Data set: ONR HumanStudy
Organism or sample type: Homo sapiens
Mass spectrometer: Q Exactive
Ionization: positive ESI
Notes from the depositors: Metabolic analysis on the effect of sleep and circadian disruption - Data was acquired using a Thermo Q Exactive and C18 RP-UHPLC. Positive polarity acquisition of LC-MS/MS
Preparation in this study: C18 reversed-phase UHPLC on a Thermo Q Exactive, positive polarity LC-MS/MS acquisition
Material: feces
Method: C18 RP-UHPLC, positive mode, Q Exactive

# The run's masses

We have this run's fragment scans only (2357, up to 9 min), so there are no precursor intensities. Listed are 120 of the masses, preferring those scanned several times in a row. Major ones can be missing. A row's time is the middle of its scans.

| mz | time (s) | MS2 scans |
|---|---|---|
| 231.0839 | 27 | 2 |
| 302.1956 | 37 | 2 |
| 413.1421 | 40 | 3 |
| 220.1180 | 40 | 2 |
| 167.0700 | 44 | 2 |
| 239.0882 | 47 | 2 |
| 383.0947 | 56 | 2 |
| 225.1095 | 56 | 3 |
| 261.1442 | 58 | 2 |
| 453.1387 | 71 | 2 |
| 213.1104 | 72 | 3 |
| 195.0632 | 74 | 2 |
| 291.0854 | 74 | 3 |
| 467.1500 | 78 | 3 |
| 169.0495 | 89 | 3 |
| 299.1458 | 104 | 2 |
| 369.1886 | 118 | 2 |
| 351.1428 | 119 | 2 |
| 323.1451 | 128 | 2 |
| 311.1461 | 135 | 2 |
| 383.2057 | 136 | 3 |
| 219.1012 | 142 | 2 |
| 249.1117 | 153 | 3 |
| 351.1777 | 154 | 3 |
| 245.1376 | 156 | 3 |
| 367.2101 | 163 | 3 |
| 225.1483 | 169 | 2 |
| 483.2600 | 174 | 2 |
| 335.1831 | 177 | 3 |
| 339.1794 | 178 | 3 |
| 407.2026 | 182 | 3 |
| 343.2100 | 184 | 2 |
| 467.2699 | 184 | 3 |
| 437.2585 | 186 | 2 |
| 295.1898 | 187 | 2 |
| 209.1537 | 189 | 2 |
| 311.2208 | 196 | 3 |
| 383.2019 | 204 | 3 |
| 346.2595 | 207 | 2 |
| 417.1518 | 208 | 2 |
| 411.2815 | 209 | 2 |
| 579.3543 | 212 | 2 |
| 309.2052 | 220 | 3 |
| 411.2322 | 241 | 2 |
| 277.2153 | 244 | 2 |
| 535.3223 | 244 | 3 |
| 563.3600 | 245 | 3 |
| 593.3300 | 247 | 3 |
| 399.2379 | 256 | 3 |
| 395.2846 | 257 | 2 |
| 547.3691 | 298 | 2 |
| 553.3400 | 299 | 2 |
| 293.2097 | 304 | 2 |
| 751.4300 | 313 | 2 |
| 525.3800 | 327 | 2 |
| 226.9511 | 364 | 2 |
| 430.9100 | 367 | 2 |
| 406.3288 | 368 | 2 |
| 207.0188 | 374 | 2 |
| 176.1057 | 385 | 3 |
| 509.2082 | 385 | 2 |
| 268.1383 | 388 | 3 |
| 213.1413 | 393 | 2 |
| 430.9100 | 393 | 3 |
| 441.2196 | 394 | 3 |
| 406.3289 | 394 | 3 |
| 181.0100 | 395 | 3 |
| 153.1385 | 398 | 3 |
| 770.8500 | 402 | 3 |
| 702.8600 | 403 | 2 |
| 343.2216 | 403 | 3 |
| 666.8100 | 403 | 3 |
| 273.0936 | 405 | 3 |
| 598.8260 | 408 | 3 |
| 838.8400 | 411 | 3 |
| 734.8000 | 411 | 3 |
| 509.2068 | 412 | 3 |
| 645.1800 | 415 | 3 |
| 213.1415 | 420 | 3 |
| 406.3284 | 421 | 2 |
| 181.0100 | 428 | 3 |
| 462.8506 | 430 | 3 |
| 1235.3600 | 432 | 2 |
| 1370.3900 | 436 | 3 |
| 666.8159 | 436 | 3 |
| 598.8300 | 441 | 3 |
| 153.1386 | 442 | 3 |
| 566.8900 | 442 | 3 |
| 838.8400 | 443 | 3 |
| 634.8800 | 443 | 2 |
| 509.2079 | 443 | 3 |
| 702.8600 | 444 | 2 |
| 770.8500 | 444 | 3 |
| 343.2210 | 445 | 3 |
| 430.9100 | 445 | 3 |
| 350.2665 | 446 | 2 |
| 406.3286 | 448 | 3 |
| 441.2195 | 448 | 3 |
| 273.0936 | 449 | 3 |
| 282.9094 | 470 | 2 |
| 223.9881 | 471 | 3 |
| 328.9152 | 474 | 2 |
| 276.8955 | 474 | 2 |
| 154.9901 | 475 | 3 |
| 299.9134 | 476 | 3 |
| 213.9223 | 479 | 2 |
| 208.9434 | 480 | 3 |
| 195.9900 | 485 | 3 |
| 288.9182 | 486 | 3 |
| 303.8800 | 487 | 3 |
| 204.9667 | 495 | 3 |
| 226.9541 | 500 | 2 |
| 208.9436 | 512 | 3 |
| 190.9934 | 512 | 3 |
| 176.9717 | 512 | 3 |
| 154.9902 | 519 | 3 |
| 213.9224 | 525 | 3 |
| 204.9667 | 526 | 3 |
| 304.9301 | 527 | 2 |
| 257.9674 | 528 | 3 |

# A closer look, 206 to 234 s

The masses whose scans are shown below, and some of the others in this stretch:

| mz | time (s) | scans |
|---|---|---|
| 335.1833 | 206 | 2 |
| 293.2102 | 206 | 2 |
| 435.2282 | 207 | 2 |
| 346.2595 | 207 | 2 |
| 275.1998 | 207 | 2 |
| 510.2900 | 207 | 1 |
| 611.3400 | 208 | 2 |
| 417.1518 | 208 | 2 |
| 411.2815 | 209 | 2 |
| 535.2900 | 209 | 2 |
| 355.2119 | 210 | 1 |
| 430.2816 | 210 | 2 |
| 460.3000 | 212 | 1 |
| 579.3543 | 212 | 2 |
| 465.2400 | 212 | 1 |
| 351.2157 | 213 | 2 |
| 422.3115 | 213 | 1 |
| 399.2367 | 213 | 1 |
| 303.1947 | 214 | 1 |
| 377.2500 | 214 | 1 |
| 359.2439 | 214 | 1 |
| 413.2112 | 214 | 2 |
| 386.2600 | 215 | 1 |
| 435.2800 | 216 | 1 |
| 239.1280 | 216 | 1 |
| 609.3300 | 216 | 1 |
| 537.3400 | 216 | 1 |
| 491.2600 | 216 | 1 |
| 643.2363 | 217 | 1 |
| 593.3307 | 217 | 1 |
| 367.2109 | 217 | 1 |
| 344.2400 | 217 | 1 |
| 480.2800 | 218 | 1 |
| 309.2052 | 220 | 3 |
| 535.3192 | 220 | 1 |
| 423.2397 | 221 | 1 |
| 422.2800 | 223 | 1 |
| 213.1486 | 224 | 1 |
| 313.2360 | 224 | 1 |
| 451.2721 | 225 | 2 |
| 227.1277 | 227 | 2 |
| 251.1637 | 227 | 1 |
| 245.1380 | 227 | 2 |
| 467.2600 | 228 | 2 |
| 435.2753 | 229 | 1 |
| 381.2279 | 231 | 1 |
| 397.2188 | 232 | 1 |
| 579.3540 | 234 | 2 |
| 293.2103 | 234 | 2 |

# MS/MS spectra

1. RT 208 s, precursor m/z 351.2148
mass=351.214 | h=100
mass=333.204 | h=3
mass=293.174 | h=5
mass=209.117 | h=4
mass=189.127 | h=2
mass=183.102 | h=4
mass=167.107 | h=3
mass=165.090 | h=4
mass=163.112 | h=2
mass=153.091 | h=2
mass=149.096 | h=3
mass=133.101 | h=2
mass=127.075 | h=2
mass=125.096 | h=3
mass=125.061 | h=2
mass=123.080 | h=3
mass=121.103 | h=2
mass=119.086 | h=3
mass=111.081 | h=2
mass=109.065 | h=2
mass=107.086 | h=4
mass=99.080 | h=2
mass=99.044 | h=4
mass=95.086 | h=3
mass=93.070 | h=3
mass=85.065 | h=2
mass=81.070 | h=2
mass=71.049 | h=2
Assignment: Composition C20H31O5+; not identified further. This scan alone may not settle the call.
Peak formulas, by exact mass:
- 71.049: C4H7O+
- 81.070: C6H9+
- 85.065: C5H9O+
- 93.070: C7H9+
- 95.086: C7H11+
- 99.044: C5H7O2+
- 99.080: C6H11O+
- 107.086: C8H11+
- 109.065: C7H9O+
- 111.081: C7H11O+
- 119.086: C9H11+
- 127.075: C7H11O2+
- 133.101: C10H13+
- 153.091: C9H13O2+
- 163.112: C11H15O+
- 165.090: C10H13O2+
- 167.107: C10H15O2+
- 183.102: C10H15O3+
- 189.127: C13H17O+
- 209.117: C12H17O3+
- 293.174: C17H25O4+ (C3H6O lost)
- 333.204: C20H29O4+ (H2O lost)
- 351.214: C20H31O5+ (precursor)

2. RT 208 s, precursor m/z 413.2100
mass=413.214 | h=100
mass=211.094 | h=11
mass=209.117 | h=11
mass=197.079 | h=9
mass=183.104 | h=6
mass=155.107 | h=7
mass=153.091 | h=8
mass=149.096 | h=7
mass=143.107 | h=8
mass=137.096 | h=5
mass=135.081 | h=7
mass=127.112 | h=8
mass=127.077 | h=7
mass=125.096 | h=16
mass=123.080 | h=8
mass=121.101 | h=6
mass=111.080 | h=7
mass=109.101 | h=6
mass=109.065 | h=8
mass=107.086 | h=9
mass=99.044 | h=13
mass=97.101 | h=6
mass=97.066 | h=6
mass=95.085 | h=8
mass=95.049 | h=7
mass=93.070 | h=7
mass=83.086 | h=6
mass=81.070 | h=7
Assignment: Small ions: 109.101 C8H13+, 107.086 C8H11+, 97.101 C7H13+, 97.066 C6H9O+, 95.085 C7H11+, 93.070 C7H9+, 83.086 C6H11+, 81.070 C6H9+.

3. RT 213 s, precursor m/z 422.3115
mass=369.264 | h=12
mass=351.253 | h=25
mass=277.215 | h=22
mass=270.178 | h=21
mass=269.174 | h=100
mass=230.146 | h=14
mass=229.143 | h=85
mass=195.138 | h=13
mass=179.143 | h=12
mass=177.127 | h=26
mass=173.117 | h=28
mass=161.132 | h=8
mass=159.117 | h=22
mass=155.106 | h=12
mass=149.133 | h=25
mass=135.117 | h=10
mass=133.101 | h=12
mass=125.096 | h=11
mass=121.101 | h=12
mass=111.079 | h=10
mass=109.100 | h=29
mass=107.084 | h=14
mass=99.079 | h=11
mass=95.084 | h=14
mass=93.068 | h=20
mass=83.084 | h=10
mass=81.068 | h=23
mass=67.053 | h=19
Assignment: Composition C21H44NO7+; not identified further. Class: Fatty Acyls.
Peak formulas, by exact mass:
- 67.053: C5H7+
- 133.101: C10H13+
- 135.117: C10H15+
- 149.133: C11H17+
- 155.106: C9H15O2+
- 159.117: C12H15+
- 161.132: C12H17+
- 173.117: C9H17O3+
- 177.127: C12H17O+
- 179.143: C12H19O+
- 195.138: C12H19O2+
- 229.143: C12H21O4+
- 277.215: C18H29O2+
- 351.253: C21H35O4+
- 369.264: C21H37O5+ (2 H2O + NH3 lost)

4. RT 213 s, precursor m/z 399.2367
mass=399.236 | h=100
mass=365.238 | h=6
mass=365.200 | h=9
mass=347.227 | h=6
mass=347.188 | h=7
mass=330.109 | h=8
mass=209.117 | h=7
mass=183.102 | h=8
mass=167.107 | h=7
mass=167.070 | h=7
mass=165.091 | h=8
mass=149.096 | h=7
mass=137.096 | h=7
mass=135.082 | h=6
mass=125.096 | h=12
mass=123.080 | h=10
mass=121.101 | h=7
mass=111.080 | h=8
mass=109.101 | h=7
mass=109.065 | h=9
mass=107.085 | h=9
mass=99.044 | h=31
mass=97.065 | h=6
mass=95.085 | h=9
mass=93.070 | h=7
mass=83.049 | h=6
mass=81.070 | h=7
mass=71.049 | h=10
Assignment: Tentative composition C21H35O7+. This scan alone may not settle the call.
Peak formulas, by exact mass:
- 71.049: C4H7O+
- 81.070: C6H9+
- 83.049: C5H7O+
- 93.070: C7H9+
- 95.085: C7H11+
- 97.065: C6H9O+
- 99.044: C5H7O2+
- 107.085: C8H11+
- 109.065: C7H9O+
- 109.101: C8H13+
- 111.080: C7H11O+
- 137.096: C9H13O+
- 165.091: C10H13O2+
- 167.070: C9H11O3+
- 167.107: C10H15O2+
- 183.102: C10H15O3+
- 209.117: C12H17O3+
- 347.188: C20H27O5+
- 399.236: C21H35O7+ (precursor)

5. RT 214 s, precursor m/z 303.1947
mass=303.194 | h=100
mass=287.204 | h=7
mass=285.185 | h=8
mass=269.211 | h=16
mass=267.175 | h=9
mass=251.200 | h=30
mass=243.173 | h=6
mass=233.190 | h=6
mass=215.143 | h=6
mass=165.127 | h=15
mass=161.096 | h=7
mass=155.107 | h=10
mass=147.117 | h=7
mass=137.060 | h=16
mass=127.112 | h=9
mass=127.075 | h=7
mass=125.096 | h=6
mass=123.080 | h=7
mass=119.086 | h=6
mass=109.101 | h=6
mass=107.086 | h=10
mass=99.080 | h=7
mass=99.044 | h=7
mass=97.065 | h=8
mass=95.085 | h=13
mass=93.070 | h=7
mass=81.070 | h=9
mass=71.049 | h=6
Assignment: Composition C19H27O3+; not identified further.
Peak formulas, by exact mass:
- 71.049: C4H7O+
- 81.070: C6H9+
- 93.070: C7H9+
- 95.085: C7H11+
- 97.065: C6H9O+
- 99.044: C5H7O2+
- 99.080: C6H11O+
- 107.086: C8H11+
- 109.101: C8H13+
- 119.086: C9H11+
- 127.075: C7H11O2+
- 127.112: C8H15O+
- 137.060: C8H9O2+
- 147.117: C11H15+
- 155.107: C9H15O2+
- 161.096: C11H13O+
- 165.127: C11H17O+
- 215.143: C15H19O+ (C4H8O2 lost)
- 233.190: C16H25O+ (C3H2O2 lost)
- 243.173: C17H23O+ (C2H4O2 lost)
- 267.175: C19H23O+ (2 H2O lost)
- 285.185: C19H25O2+ (H2O lost)
- 303.194: C19H27O3+ (precursor)

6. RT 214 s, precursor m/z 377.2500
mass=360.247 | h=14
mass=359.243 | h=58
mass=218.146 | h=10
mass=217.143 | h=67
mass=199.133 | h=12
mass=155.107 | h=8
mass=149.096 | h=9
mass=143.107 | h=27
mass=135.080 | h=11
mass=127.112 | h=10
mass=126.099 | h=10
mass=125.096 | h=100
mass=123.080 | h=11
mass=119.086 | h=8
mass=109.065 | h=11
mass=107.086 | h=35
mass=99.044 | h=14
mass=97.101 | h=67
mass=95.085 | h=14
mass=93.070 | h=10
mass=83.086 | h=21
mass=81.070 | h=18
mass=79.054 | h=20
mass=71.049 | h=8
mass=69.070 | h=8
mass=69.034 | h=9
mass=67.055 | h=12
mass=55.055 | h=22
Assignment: Tentative composition C19H37O7+.
Peak formulas, by exact mass:
- 55.055: C4H7+
- 67.055: C5H7+
- 69.034: C4H5O+
- 69.070: C5H9+
- 71.049: C4H7O+
- 79.054: C6H7+
- 81.070: C6H9+
- 83.086: C6H11+
- 93.070: C7H9+
- 95.085: C7H11+
- 97.101: C7H13+
- 99.044: C5H7O2+
- 107.086: C8H11+
- 109.065: C7H9O+
- 119.086: C9H11+
- 127.112: C8H15O+
- 143.107: C8H15O2+
- 155.107: C9H15O2+
- 199.133: C11H19O3+
- 217.143: C11H21O4+
- 359.243: C19H35O6+ (H2O lost)

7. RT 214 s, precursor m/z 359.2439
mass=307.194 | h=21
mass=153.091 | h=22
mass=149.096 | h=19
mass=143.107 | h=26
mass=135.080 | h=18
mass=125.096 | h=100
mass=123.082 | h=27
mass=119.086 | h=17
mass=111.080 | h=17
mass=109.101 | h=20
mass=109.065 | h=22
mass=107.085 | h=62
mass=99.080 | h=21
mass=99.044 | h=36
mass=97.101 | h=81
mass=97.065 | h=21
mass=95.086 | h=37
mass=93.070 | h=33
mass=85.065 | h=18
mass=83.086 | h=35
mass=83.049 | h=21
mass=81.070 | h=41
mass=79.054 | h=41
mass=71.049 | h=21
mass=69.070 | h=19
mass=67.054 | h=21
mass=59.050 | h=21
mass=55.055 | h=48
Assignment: Tentative composition C19H35O6+. Another ion of the same compound would help confirm this.
Peak formulas, by exact mass:
- 55.055: C4H7+
- 59.050: C3H7O+
- 67.054: C5H7+
- 69.070: C5H9+
- 71.049: C4H7O+
- 79.054: C6H7+
- 81.070: C6H9+
- 83.049: C5H7O+
- 83.086: C6H11+
- 85.065: C5H9O+
- 93.070: C7H9+
- 95.086: C7H11+
- 97.065: C6H9O+
- 97.101: C7H13+
- 99.044: C5H7O2+
- 99.080: C6H11O+
- 107.085: C8H11+
- 109.065: C7H9O+
- 109.101: C8H13+
- 111.080: C7H11O+
- 119.086: C9H11+
- 143.107: C8H15O2+
- 153.091: C9H13O2+

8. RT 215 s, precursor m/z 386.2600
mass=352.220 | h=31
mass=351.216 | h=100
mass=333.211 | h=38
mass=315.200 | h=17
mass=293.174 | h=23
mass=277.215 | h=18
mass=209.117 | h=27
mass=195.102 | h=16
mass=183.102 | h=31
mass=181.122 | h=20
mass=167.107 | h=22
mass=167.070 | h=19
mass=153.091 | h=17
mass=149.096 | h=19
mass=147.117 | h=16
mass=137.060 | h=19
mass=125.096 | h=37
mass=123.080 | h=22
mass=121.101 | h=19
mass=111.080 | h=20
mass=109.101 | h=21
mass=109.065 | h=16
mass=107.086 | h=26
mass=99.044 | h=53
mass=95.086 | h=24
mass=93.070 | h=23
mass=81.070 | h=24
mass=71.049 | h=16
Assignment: Small ions: 147.117 C11H15+, 109.101 C8H13+, 107.086 C8H11+, 95.086 C7H11+, 93.070 C7H9+, 81.070 C6H9+.

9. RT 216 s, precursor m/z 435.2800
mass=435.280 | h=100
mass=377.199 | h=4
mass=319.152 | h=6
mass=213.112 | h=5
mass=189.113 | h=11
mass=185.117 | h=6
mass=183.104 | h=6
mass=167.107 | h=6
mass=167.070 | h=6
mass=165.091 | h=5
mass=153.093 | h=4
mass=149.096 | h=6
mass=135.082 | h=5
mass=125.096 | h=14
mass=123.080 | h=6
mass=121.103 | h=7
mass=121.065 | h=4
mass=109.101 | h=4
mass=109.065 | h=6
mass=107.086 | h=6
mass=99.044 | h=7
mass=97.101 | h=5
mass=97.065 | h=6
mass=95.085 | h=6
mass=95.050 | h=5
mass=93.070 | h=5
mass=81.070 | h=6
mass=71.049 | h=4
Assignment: Small ions: 109.101 C8H13+, 107.086 C8H11+, 97.101 C7H13+, 95.085 C7H11+, 95.050 C6H7O+, 93.070 C7H9+, 81.070 C6H9+.

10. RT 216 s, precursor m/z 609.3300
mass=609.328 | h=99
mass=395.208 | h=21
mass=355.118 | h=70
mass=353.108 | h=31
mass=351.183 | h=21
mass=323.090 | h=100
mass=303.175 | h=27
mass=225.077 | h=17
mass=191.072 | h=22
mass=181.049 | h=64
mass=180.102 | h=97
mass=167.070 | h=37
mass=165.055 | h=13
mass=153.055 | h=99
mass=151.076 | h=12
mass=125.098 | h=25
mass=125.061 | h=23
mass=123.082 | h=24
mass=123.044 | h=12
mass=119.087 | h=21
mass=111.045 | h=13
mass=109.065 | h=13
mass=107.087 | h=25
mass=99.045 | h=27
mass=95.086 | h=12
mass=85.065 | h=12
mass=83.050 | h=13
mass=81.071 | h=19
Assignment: C33H45N4O7+; most likely C33H44N4O7 as [M+H]+. No structure assigned. This scan alone may not settle the call.
Peak formulas, by exact mass:
- 81.071: C6H9+
- 83.050: C5H7O+
- 85.065: C5H9O+
- 95.086: C7H11+
- 99.045: C5H7O2+
- 107.087: C8H11+
- 109.065: C7H9O+
- 111.045: C6H7O2+
- 123.044: C7H7O2+
- 125.061: C7H9O2+
- 151.076: C9H11O2+
- 153.055: C8H9O3+
- 165.055: C9H9O3+
- 167.070: C9H11O3+
- 180.102: C10H14NO2+
- 303.175: C22H23O+
- 353.108: C14H17N4O7+
- 355.118: C20H19O6+
- 609.328: C33H45N4O7+ (precursor)
Structure candidates for C33H44N4O7 [M+H]+, most likely first:
- CCC1=C(C)C(Cc2[nH]c(Cc3[nH]c(CC4NC(=O)C(C)=C4CCO)c(C)c3CCC(=O)O)c(CCC(=O)O)c2C)NC1=O 0.19
- CC=C1C(=O)NC(Cc2[nH]c(Cc3[nH]c(=CC4NC(=O)C(C)C4CC)c(=CO)c3CCC(=O)O)c(CCC(=O)O)c2C)C1C 0.03
- CCC1C(=O)NC(Cc2[nH]c(Cc3[nH]c(C=C4NC(=O)C(C)C4CC)c(C)c3CCC(=O)O)c(CCC(=O)O)c2C)C1=CO 0.03
- other 0.75

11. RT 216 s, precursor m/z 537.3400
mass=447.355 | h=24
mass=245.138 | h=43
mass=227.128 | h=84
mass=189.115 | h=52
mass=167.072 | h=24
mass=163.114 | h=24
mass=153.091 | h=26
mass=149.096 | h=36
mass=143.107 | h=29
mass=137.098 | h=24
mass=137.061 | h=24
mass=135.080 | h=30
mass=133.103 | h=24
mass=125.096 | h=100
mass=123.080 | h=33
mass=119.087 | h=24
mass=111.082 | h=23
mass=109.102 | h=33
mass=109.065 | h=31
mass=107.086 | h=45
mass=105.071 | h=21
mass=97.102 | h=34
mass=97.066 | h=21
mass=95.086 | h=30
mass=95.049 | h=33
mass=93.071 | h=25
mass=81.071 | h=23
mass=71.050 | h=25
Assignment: Small ions: 111.082 C7H11O+, 109.102 C8H13+, 107.086 C8H11+, 105.071 C8H9+, 97.102 C7H13+, 97.066 C6H9O+, 95.086 C7H11+, 93.071 C7H9+, 81.071 C6H9+, 71.050 C4H7O+.

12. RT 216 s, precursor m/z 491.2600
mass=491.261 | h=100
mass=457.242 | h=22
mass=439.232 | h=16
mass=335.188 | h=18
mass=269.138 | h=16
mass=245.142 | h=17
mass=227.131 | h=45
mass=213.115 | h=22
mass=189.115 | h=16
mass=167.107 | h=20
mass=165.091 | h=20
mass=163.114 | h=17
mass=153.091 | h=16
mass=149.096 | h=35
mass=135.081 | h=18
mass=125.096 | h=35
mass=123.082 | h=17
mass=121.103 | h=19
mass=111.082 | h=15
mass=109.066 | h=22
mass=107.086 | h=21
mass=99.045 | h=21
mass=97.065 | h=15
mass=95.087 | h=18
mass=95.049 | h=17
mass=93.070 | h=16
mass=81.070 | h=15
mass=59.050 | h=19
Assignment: C25H40NaO8+; most likely C25H40O8 as [M+Na]+. No structure assigned.
Peak formulas, by exact mass:
- 59.050: C3H7O+
- 81.070: C6H9+
- 93.070: C7H9+
- 95.049: C6H7O+
- 95.087: C7H11+
- 97.065: C6H9O+
- 99.045: C5H7O2+
- 107.086: C8H11+
- 109.066: C7H9O+
- 111.082: C7H11O+
- 153.091: C9H13O2+
- 165.091: C10H13O2+
- 167.107: C10H15O2+
- 335.188: C19H27O5+
- 491.261: C25H40NaO8+ (precursor)

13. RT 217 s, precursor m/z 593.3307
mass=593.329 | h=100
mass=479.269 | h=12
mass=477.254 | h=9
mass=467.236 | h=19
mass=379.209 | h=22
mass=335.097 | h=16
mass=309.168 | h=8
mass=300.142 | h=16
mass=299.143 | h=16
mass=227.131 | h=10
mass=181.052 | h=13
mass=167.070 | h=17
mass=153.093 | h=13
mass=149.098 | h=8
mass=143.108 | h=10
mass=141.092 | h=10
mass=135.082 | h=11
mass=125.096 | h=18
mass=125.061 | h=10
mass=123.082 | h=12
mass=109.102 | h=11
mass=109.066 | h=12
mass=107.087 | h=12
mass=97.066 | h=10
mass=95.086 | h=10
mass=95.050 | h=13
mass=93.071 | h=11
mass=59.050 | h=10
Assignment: Tentative composition C33H45N4O6+. This scan alone may not settle the call.
Peak formulas, by exact mass:
- 59.050: C3H7O+
- 93.071: C7H9+
- 95.050: C6H7O+
- 95.086: C7H11+
- 97.066: C6H9O+
- 107.087: C8H11+
- 109.066: C7H9O+
- 109.102: C8H13+
- 125.061: C7H9O2+
- 167.070: C9H11O3+
- 299.143: C22H19O+
- 335.097: C14H15N4O6+
- 379.209: C21H31O6+
- 467.236: C30H31N2O3+
- 477.254: C32H33N2O2+
- 593.329: C33H45N4O6+ (precursor)

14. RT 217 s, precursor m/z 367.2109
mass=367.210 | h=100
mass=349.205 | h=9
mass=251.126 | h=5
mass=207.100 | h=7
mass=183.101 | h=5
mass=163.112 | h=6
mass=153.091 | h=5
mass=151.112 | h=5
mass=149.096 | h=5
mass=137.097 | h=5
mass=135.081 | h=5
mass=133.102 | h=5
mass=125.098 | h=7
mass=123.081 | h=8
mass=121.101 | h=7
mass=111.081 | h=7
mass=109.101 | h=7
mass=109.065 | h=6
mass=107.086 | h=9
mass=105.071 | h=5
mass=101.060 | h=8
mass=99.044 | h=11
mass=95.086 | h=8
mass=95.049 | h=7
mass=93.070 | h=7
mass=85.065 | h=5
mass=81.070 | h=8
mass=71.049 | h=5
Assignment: Tentative composition C20H31O6+.
Peak formulas, by exact mass:
- 71.049: C4H7O+
- 81.070: C6H9+
- 85.065: C5H9O+
- 93.070: C7H9+
- 95.049: C6H7O+
- 95.086: C7H11+
- 99.044: C5H7O2+
- 101.060: C5H9O2+
- 105.071: C8H9+
- 107.086: C8H11+
- 109.065: C7H9O+
- 109.101: C8H13+
- 111.081: C7H11O+
- 133.102: C10H13+
- 137.097: C9H13O+
- 151.112: C10H15O+
- 153.091: C9H13O2+
- 163.112: C11H15O+
- 183.101: C10H15O3+
- 207.100: C12H15O3+
- 251.126: C14H19O4+
- 367.210: C20H31O6+ (precursor)

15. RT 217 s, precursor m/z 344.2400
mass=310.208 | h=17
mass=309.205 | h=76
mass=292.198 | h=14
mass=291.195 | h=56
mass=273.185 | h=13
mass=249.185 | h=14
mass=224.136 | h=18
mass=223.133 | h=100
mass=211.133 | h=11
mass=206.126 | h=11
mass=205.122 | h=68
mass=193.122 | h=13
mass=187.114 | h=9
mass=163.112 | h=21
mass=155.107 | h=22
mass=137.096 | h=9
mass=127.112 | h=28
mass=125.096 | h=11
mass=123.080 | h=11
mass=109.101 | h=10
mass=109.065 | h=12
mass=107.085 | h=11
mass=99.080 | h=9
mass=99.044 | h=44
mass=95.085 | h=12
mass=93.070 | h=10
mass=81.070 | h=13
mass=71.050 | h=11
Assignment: C18H34NO5+; most likely C18H30O5 as [M+NH4]+. No structure assigned. This scan alone may not settle the call.
Peak formulas, by exact mass:
- 71.050: C4H7O+
- 81.070: C6H9+
- 93.070: C7H9+
- 95.085: C7H11+
- 99.044: C5H7O2+
- 99.080: C6H11O+
- 107.085: C8H11+
- 109.065: C7H9O+
- 109.101: C8H13+
- 127.112: C8H15O+
- 137.096: C9H13O+
- 155.107: C9H15O2+
- 163.112: C11H15O+
- 211.133: C12H19O3+
- 249.185: C16H25O2+
- 273.185: C18H25O2+
- 291.195: C18H27O3+ (2 H2O + NH3 lost)
- 309.205: C18H29O4+ (H2O + NH3 lost)

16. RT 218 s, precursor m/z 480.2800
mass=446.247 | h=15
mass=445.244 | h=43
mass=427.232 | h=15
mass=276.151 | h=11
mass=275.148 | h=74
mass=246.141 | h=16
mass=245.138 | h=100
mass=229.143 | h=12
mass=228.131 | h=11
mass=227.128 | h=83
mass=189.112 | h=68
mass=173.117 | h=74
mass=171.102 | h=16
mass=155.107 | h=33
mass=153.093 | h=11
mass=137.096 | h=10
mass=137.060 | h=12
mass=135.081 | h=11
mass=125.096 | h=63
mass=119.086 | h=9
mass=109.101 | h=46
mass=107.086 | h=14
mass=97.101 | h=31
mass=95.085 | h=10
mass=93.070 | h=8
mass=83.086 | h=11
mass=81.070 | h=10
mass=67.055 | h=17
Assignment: Tentative composition C22H42NO10+.
Peak formulas, by exact mass:
- 67.055: C5H7+
- 81.070: C6H9+
- 83.086: C6H11+
- 93.070: C7H9+
- 95.085: C7H11+
- 97.101: C7H13+
- 107.086: C8H11+
- 109.101: C8H13+
- 119.086: C9H11+
- 137.060: C8H9O2+
- 137.096: C9H13O+
- 155.107: C9H15O2+
- 171.102: C9H15O3+
- 173.117: C9H17O3+
- 189.112: C9H17O4+
- 227.128: C12H19O4+
- 229.143: C12H21O4+
- 245.138: C12H21O5+
- 275.148: C13H23O6+
- 427.232: C22H35O8+ (2 H2O + NH3 lost)
- 445.244: C22H37O9+ (H2O + NH3 lost)

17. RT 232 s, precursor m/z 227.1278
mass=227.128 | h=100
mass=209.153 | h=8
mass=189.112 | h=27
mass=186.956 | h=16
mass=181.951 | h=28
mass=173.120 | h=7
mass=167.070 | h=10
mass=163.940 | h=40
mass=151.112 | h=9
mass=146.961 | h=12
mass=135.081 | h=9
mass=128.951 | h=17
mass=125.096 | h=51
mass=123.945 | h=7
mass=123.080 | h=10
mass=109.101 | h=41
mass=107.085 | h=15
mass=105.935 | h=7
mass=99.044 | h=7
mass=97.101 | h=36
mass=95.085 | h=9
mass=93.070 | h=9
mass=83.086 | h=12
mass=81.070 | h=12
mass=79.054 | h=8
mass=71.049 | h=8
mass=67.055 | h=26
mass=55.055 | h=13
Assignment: Composition C12H19O4+; not identified further. May be an in-source fragment.
Peak formulas, by exact mass:
- 55.055: C4H7+
- 67.055: C5H7+
- 71.049: C4H7O+
- 79.054: C6H7+
- 81.070: C6H9+
- 83.086: C6H11+
- 93.070: C7H9+
- 95.085: C7H11+
- 97.101: C7H13+
- 99.044: C5H7O2+
- 107.085: C8H11+
- 109.101: C8H13+
- 151.112: C10H15O+ (C2H4O3 lost)
- 167.070: C9H11O3+ (C3H8O lost)
- 189.112: C9H17O4+ (C3H2 lost)
- 227.128: C12H19O4+ (precursor)

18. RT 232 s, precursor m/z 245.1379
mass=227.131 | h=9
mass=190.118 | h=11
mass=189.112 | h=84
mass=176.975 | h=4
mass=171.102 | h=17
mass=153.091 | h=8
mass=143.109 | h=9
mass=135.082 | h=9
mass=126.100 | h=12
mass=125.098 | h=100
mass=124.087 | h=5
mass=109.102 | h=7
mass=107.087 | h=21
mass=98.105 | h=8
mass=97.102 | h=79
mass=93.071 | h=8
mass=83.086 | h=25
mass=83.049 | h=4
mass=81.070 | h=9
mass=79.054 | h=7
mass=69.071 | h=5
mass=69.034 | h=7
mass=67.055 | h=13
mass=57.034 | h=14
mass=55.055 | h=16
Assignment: Neutral losses: C6H10O5 to 83.086. Small ions: 109.102 C8H13+, 107.087 C8H11+, 97.102 C7H13+, 93.071 C7H9+, 83.086 C6H11+, 81.070 C6H9+, 79.054 C6H7+, 69.071 C5H9+, 69.034 C4H5O+, 67.055 C5H7+, 57.034 C3H5O+, 55.055 C4H7+.

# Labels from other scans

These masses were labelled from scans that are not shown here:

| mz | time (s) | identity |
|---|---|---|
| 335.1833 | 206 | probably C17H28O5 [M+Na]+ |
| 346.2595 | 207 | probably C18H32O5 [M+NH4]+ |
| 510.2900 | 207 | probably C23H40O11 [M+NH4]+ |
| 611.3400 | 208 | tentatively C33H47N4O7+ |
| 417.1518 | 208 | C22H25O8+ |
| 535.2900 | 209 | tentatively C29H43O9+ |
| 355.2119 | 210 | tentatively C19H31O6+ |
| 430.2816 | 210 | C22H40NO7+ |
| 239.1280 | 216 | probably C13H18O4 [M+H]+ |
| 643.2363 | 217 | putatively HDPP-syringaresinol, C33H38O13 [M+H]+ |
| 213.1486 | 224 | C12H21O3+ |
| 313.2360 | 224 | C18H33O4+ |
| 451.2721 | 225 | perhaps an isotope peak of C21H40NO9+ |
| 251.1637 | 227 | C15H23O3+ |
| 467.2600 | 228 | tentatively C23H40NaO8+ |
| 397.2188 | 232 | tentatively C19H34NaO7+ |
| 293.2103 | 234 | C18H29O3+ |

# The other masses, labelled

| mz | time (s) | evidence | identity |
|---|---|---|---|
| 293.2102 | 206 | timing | probably [M+H-2H2O]+ of the molecule that gives 346.2595 (C18H32O5) |
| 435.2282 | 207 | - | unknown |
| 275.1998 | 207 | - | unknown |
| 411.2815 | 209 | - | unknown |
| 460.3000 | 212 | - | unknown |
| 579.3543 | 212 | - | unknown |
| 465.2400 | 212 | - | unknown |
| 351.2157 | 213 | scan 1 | probably C20H31O5+ |
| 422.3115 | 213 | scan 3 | C21H44NO7+ |
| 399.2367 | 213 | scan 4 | tentatively C21H35O7+ |
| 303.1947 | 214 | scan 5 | C19H27O3+ |
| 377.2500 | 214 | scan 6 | tentatively C19H37O7+ |
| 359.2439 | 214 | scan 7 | tentatively C19H35O6+ |
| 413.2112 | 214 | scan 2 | unknown |
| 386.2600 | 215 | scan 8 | unknown |
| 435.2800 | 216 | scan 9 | unknown |
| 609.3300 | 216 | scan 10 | probably C33H44N4O7 [M+H]+ |
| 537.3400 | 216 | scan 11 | unknown |
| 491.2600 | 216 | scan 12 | probably C25H40O8 [M+Na]+ |
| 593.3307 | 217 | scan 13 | tentatively C33H45N4O6+ |
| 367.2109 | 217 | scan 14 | tentatively C20H31O6+ |
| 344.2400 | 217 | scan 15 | probably C18H30O5 [M+NH4]+ |
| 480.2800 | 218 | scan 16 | tentatively C22H42NO10+ |
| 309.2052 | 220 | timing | probably [M+H-H2O]+ of the molecule that gives 344.2400 (C18H30O5) |
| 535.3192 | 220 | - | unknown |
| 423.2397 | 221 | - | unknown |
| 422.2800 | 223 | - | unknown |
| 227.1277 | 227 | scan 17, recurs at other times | C12H19O4+ (perhaps background, or a peak's tail) |
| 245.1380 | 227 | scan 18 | unknown |
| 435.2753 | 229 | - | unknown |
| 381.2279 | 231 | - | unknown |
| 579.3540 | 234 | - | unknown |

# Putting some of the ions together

- At 207 s, 2 masses probably come from one molecule, C18H32O5: 346.2595 [M+NH4]+ and 293.2102 [M+H-2H2O]+.
- At 217 s, 2 masses probably come from one molecule, C18H30O5: 344.2400 [M+NH4]+ and 309.2052 [M+H-H2O]+.